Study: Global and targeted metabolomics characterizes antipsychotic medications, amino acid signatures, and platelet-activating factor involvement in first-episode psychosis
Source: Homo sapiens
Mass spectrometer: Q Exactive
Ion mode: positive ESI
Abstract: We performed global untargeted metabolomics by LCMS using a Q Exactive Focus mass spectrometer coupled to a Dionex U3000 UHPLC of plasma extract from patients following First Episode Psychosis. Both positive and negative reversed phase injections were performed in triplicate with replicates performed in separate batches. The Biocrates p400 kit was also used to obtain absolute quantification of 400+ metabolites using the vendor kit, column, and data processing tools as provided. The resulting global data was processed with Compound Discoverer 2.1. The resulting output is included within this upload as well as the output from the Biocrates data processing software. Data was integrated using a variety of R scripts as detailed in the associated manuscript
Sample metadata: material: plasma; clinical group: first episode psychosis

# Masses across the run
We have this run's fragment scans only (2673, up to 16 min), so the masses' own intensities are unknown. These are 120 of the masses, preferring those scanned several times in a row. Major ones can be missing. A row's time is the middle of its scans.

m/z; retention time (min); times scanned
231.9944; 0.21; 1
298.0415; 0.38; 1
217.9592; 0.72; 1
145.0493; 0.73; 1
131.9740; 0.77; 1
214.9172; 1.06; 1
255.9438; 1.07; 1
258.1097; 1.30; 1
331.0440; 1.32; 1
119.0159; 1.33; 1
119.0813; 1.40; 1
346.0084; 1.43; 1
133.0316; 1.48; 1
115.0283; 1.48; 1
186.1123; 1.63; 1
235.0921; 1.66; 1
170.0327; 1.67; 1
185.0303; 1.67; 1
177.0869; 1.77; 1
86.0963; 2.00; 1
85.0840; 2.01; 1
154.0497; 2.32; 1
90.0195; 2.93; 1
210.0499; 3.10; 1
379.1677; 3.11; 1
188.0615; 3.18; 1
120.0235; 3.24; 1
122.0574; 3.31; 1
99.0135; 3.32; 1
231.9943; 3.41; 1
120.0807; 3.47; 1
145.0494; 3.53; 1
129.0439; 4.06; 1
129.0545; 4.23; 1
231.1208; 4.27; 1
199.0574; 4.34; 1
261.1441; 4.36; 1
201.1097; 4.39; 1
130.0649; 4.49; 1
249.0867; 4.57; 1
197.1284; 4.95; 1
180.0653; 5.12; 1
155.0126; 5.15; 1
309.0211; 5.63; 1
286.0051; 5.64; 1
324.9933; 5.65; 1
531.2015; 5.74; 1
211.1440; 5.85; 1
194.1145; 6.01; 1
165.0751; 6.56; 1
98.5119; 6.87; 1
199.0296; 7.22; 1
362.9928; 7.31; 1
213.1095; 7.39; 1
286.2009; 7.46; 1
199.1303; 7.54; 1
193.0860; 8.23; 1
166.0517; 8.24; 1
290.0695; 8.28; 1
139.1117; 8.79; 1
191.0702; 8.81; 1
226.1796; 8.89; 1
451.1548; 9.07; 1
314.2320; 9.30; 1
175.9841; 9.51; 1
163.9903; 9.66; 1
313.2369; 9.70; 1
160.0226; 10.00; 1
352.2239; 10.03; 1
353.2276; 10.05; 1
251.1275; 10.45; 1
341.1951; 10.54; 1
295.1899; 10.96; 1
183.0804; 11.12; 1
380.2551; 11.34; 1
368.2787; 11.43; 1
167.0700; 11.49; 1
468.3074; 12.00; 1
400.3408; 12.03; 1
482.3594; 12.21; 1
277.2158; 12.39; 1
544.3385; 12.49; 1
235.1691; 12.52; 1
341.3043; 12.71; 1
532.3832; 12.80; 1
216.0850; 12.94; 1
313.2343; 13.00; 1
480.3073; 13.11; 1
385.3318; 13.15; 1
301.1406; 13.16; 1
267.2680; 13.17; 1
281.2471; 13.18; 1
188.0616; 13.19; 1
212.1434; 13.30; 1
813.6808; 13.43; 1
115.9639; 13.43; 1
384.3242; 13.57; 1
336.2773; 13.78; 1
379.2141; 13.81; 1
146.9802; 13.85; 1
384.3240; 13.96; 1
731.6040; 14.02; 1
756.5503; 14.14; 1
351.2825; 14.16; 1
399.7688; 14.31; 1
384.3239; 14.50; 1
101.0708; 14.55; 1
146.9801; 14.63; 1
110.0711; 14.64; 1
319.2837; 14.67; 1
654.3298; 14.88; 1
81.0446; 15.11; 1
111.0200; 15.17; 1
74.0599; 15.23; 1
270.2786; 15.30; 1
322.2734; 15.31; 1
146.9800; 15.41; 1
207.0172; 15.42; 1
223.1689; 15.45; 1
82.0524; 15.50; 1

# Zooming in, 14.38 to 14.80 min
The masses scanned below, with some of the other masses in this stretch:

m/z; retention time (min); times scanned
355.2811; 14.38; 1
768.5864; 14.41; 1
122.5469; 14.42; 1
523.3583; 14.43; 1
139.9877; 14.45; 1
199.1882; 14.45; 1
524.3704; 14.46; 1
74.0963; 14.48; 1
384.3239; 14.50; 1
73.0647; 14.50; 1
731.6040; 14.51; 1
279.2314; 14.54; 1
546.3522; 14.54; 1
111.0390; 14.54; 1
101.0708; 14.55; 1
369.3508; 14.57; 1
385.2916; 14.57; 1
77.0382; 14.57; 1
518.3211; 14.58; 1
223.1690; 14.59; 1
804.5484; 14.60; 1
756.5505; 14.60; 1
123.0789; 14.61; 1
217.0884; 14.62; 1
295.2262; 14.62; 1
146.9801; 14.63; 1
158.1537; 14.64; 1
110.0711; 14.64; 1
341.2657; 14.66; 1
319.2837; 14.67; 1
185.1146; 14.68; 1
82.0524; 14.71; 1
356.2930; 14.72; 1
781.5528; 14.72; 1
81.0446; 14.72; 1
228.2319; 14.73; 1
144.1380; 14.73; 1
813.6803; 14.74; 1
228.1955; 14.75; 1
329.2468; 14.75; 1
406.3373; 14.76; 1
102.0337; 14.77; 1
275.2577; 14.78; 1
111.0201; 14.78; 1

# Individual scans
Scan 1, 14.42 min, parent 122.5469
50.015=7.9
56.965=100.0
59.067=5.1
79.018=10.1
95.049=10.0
No confident match or formula.

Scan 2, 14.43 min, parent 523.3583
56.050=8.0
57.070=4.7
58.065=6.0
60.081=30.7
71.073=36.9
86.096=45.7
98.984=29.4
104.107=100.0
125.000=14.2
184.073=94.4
Ion formula C26H53NO7P+; adduct and structure open. What was isolated is the M+1 isotope of that ion. Estimated probability 0.93.

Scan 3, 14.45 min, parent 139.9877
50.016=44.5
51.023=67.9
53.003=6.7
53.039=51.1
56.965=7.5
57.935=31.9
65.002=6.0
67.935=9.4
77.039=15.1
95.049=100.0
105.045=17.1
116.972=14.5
No confident match or formula.

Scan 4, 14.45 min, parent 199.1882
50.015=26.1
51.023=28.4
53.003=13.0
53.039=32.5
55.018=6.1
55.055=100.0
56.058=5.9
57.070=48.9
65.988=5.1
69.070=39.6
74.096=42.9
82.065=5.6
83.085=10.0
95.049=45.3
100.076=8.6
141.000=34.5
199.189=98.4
Likely formula C12H23NO ([M+H]+, ion C12H24NO+). What was isolated is the M+1 isotope of that ion. Estimated probability 0.92.

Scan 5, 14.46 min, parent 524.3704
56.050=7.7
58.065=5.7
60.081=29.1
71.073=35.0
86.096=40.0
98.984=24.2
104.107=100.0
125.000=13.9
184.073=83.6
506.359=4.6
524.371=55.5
LPC 18:0, C26H54NO7P, [M+H]+; lysophosphatidylcholine by its class-specific fragments. Branching and the place of the chain on the backbone are not determined.
Peak assignments: 56.050: C3H6N+; 58.065: C3H8N+; 60.081: C3H10N+; 86.096: C5H12N+; 98.984: H4O4P+; 104.107: C5H14NO+; 125.000: C2H6O4P+; 184.073: C5H15NO4P+; 506.359: C26H53NO6P+ (loss of H2O); 524.371: C26H55NO7P+ (precursor)

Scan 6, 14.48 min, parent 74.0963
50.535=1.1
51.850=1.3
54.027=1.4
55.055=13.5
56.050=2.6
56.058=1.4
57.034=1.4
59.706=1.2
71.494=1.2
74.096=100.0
Tentative composition C4H12N+.

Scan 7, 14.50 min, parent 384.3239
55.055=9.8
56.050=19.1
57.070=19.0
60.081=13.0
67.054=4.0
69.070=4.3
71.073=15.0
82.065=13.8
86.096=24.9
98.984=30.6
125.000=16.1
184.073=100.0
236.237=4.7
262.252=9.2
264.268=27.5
Small ions: 86.096 C5H12N+, 82.065 C5H8N+, 60.081 C3H10N+, 57.070 C4H9+, 56.050 C3H6N+, 55.055 C4H7+.

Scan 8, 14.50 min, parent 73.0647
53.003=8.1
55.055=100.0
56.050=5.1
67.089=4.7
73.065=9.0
Likely formula C4H8O ([M+H]+, ion C4H9O+). Estimated probability 0.97.
Ranked candidates for C4H8O [M+H]+: Butanone, CCC(C)=O 0.23; 2-methylpropanal, CC(C)C=O 0.13; Tetrahydrofuran, C1CCOC1 0.07; 3-Buten-1-ol, C=CCCO 0.06; Cyclobutanol, OC1CCC1 0.03; other 0.48
Peak assignments: 55.055: C4H7+ (loss of H2O); 73.065: C4H9O+ (precursor)

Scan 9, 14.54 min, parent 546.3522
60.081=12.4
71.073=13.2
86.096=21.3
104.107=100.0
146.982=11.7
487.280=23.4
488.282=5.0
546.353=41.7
Appears at about the same time as scan 5, and together they fit one molecule, C26H54NO7P, as [M+H]+ there and [M+Na]+ here. So this ion is probably C26H54NNaO7P+.
Peak assignments: 60.081: C3H10N+; 86.096: C5H12N+; 104.107: C5H14NO+; 146.982: C2H5NaO4P+; 487.280: C23H45NaO7P+ (loss of C3H9N); 546.353: C26H54NNaO7P+ (precursor)

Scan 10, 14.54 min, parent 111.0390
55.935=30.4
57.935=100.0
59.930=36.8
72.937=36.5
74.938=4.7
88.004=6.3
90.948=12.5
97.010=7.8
Likely inorganic or metal-containing ion. Estimated probability 0.80.

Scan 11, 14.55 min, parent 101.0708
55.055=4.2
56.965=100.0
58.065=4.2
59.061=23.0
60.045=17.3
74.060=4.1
Ion formula C4H9N2O+; adduct and structure open. Some main peaks are unassigned, so the spectrum may be mixed.

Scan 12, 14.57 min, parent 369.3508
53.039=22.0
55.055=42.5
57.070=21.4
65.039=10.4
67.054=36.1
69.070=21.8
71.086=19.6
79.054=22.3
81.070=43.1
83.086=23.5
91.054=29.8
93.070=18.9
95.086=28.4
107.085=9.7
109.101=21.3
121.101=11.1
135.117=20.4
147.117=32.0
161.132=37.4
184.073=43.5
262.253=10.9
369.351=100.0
Small ions: 161.132 C12H17+, 147.117 C11H15+, 135.117 C10H15+, 121.101 C9H13+, 109.101 C8H13+, 107.085 C8H11+, 95.086 C7H11+, 93.070 C7H9+, 91.054 C7H7+, 83.086 C6H11+, 81.070 C6H9+, 79.054 C6H7+, 71.086 C5H11+, 69.070 C5H9+, 67.054 C5H7+, 65.039 C5H5+, 57.070 C4H9+, 55.055 C4H7+, 53.039 C4H5+. Commonly read as 91.054 (benzyl or tropylium), though other structures fit.

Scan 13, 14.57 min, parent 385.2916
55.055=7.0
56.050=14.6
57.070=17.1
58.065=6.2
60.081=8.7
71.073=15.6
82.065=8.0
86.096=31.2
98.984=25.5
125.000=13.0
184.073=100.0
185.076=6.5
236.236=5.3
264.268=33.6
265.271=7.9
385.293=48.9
Small ions: 86.096 C5H12N+, 82.065 C5H8N+, 60.081 C3H10N+, 58.065 C3H8N+, 57.070 C4H9+, 56.050 C3H6N+, 55.055 C4H7+.

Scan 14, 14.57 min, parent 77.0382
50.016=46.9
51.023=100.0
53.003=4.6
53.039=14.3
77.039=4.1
Tentative composition C6H5+. May be an in-source fragment. Estimated probability 0.67.
Peak assignments: 50.016: C4H2+•; 51.023: C4H3+ (loss of C2H2); 77.039: C6H5+ (precursor)

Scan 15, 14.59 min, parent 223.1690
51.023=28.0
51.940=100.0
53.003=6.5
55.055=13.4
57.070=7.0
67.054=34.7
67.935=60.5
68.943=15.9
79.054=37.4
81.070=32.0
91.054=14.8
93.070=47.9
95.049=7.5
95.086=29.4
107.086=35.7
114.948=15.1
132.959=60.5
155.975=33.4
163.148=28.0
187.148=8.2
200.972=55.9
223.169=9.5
Likely formula C14H22O2 ([M+H]+, ion C14H23O2+). Some main peaks are unassigned, so the spectrum may be mixed.

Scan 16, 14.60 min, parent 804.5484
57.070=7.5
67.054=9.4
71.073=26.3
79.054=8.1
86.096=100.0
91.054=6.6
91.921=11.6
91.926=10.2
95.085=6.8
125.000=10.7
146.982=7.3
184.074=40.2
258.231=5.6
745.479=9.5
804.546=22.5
A weak lead: PC 38:7, C46H78NO8P, [M+H]+. This scan alone may not settle the call. Estimated probability 0.70.
Peak assignments: 57.070: C4H9+; 67.054: C5H7+; 79.054: C6H7+; 86.096: C5H12N+; 91.054: C7H7+; 95.085: C7H11+; 125.000: C2H6O4P+; 184.074: C5H15NO4P+; 745.479: C43H70O8P+ (loss of C3H9N); 804.546: C46H79NO8P+ (precursor)

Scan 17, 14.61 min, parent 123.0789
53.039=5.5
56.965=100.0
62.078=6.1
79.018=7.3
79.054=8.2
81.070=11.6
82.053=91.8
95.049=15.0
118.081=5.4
Neutral losses: C2H4 to 95.049. Small ions: 81.070 C6H9+, 79.054 C6H7+, 79.018 C5H3O+, 53.039 C4H5+.

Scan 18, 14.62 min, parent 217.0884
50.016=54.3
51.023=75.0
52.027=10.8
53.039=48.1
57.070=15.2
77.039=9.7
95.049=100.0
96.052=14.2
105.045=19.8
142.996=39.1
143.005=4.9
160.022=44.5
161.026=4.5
Small ions: 95.049 C6H7O+, 57.070 C4H9+, 53.039 C4H5+, 51.023 C4H3+. Tentative formulas, best first: C10H17O3S+ 0.19.

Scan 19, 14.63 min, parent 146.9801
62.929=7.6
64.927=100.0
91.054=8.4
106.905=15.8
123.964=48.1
Likely inorganic or metal-containing ion. Estimated probability 0.80.

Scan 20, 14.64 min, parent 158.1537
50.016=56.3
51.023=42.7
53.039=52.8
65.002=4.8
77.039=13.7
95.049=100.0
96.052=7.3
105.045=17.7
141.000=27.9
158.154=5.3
Unassigned.

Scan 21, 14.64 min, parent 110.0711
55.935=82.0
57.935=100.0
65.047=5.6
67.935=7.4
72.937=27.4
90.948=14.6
Likely inorganic or metal-containing ion. Estimated probability 0.80.

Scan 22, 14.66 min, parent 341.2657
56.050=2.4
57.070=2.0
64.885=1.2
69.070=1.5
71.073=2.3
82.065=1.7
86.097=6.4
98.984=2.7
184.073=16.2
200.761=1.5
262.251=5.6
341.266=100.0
Small ions: 86.097 C5H12N+, 82.065 C5H8N+, 69.070 C5H9+, 57.070 C4H9+, 56.050 C3H6N+.

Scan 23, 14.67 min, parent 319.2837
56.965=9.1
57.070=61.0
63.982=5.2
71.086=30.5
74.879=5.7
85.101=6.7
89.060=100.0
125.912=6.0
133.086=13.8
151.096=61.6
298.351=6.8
Level 2: Triethylene Glycol Monododecyl Ether | C18H38O4 | [M+H]+ | CCCCCCCCCCCCOCCOCCOCCO Chain isomers are possible.
Peak assignments: 57.070: C4H9+; 71.086: C5H11+; 85.101: C6H13+; 151.096: C6H15O4+

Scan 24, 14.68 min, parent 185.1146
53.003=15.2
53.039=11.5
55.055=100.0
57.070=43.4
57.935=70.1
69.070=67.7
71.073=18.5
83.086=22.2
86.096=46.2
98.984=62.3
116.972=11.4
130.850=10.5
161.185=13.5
Small ions: 57.070 C4H9+.

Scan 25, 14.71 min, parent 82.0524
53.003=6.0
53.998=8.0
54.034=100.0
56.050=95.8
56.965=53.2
Small ions: 54.034 C3H4N+.

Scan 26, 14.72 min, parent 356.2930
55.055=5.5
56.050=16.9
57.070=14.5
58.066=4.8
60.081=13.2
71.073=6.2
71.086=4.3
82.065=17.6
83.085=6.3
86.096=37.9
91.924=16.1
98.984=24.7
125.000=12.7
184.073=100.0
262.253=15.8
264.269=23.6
Small ions: 86.096 C5H12N+, 83.085 C6H11+, 82.065 C5H8N+, 60.081 C3H10N+, 57.070 C4H9+, 56.050 C3H6N+, 55.055 C4H7+.

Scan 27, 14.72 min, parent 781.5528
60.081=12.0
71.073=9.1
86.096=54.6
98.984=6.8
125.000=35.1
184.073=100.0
Small ions: 86.096 C5H12N+, 60.081 C3H10N+.

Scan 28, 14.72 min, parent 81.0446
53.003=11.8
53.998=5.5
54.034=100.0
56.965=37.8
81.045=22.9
Tentative composition C4H5N2+. This ion alone may not settle the call. Estimated probability 0.86.
Peak assignments: 54.034: C3H4N+ (loss of HCN); 81.045: C4H5N2+ (precursor)

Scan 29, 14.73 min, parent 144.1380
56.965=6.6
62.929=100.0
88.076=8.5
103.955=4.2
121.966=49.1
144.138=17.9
Tentative composition C8H18NO+. This spectrum alone may not be enough to confirm it. Some main peaks are unassigned, so the spectrum may be mixed.

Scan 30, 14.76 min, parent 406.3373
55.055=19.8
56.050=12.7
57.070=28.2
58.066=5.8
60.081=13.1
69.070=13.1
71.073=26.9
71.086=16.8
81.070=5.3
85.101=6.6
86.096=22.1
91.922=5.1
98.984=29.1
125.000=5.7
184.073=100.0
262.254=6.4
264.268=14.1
Small ions: 86.096 C5H12N+, 85.101 C6H13+, 81.070 C6H9+, 71.086 C5H11+, 69.070 C5H9+, 60.081 C3H10N+, 58.066 C3H8N+, 57.070 C4H9+, 56.050 C3H6N+, 55.055 C4H7+.

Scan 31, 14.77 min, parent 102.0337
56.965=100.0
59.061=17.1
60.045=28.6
No annotation.

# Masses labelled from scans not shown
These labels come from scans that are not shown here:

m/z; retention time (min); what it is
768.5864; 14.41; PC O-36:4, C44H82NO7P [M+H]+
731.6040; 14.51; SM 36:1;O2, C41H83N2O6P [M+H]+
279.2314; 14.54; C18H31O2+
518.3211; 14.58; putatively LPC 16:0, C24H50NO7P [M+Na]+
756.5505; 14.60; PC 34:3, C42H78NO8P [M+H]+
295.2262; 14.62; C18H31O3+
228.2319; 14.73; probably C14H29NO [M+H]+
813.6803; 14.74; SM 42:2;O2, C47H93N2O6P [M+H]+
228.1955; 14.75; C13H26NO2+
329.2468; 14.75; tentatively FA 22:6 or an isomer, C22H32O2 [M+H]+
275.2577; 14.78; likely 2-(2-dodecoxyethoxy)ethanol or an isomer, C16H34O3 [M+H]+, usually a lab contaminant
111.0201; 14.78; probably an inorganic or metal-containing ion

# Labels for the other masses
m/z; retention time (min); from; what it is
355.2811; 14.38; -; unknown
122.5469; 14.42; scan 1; unknown
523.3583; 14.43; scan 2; perhaps an isotope peak of C26H53NO7P+
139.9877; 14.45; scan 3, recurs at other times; unknown (perhaps background, or a peak's tail)
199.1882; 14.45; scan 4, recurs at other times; perhaps an isotope peak of C12H24NO+ (perhaps background, or a peak's tail)
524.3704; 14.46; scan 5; LPC 18:0, C26H54NO7P [M+H]+
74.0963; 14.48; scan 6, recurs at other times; tentatively C4H12N+ (perhaps background, or a peak's tail)
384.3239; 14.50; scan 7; unknown
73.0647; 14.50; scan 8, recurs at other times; probably C4H8O [M+H]+ (perhaps background, or a peak's tail)
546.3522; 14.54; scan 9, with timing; probably [M+Na]+ of the molecule that gives 524.3704 (LPC 18:0)
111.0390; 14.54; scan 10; probably an inorganic or metal-containing ion
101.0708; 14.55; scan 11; probably C4H9N2O+ (the spectrum may be mixed)
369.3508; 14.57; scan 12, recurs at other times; unknown (perhaps background, or a peak's tail)
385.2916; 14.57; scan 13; unknown
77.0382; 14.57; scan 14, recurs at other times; tentatively C6H5+ (perhaps background, or a peak's tail)
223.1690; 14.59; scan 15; probably C14H22O2 [M+H]+ (the spectrum may be mixed)
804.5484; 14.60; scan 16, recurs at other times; tentatively PC 38:7, C46H78NO8P [M+H]+ (perhaps background, or a peak's tail)
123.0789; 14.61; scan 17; unknown
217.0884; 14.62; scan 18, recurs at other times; unknown (perhaps background, or a peak's tail)
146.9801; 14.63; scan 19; probably an inorganic or metal-containing ion
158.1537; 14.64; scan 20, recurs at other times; unknown (perhaps background, or a peak's tail)
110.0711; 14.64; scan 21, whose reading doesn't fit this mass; unknown
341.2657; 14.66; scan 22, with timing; probably [M+Na]+ of the molecule that gives 319.2837 (putatively Triethylene Glycol Monododecyl Ether or an isomer), usually a lab contaminant
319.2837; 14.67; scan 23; putatively Triethylene Glycol Monododecyl Ether or an isomer, C18H38O4 [M+H]+, usually a lab contaminant
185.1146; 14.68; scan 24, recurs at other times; unknown (perhaps background, or a peak's tail)
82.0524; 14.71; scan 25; unknown
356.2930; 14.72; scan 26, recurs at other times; unknown (perhaps background, or a peak's tail)
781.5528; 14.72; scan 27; unknown
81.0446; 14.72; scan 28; tentatively C4H5N2+
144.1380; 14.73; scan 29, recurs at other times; tentatively C8H18NO+ (the spectrum may be mixed) (perhaps background, or a peak's tail)
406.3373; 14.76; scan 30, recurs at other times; unknown (perhaps background, or a peak's tail)
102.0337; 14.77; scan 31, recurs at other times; unknown (perhaps background, or a peak's tail)

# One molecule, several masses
- At 14.46 min, 2 masses probably come from one molecule, LPC 18:0 (C26H54NO7P): 524.3704 [M+H]+ and 546.3522 [M+Na]+.
- At 14.67 min, 2 masses probably come from one molecule, putatively Triethylene Glycol Monododecyl Ether or an isomer (C18H38O4), usually a lab contaminant: 319.2837 [M+H]+ and 341.2657 [M+Na]+.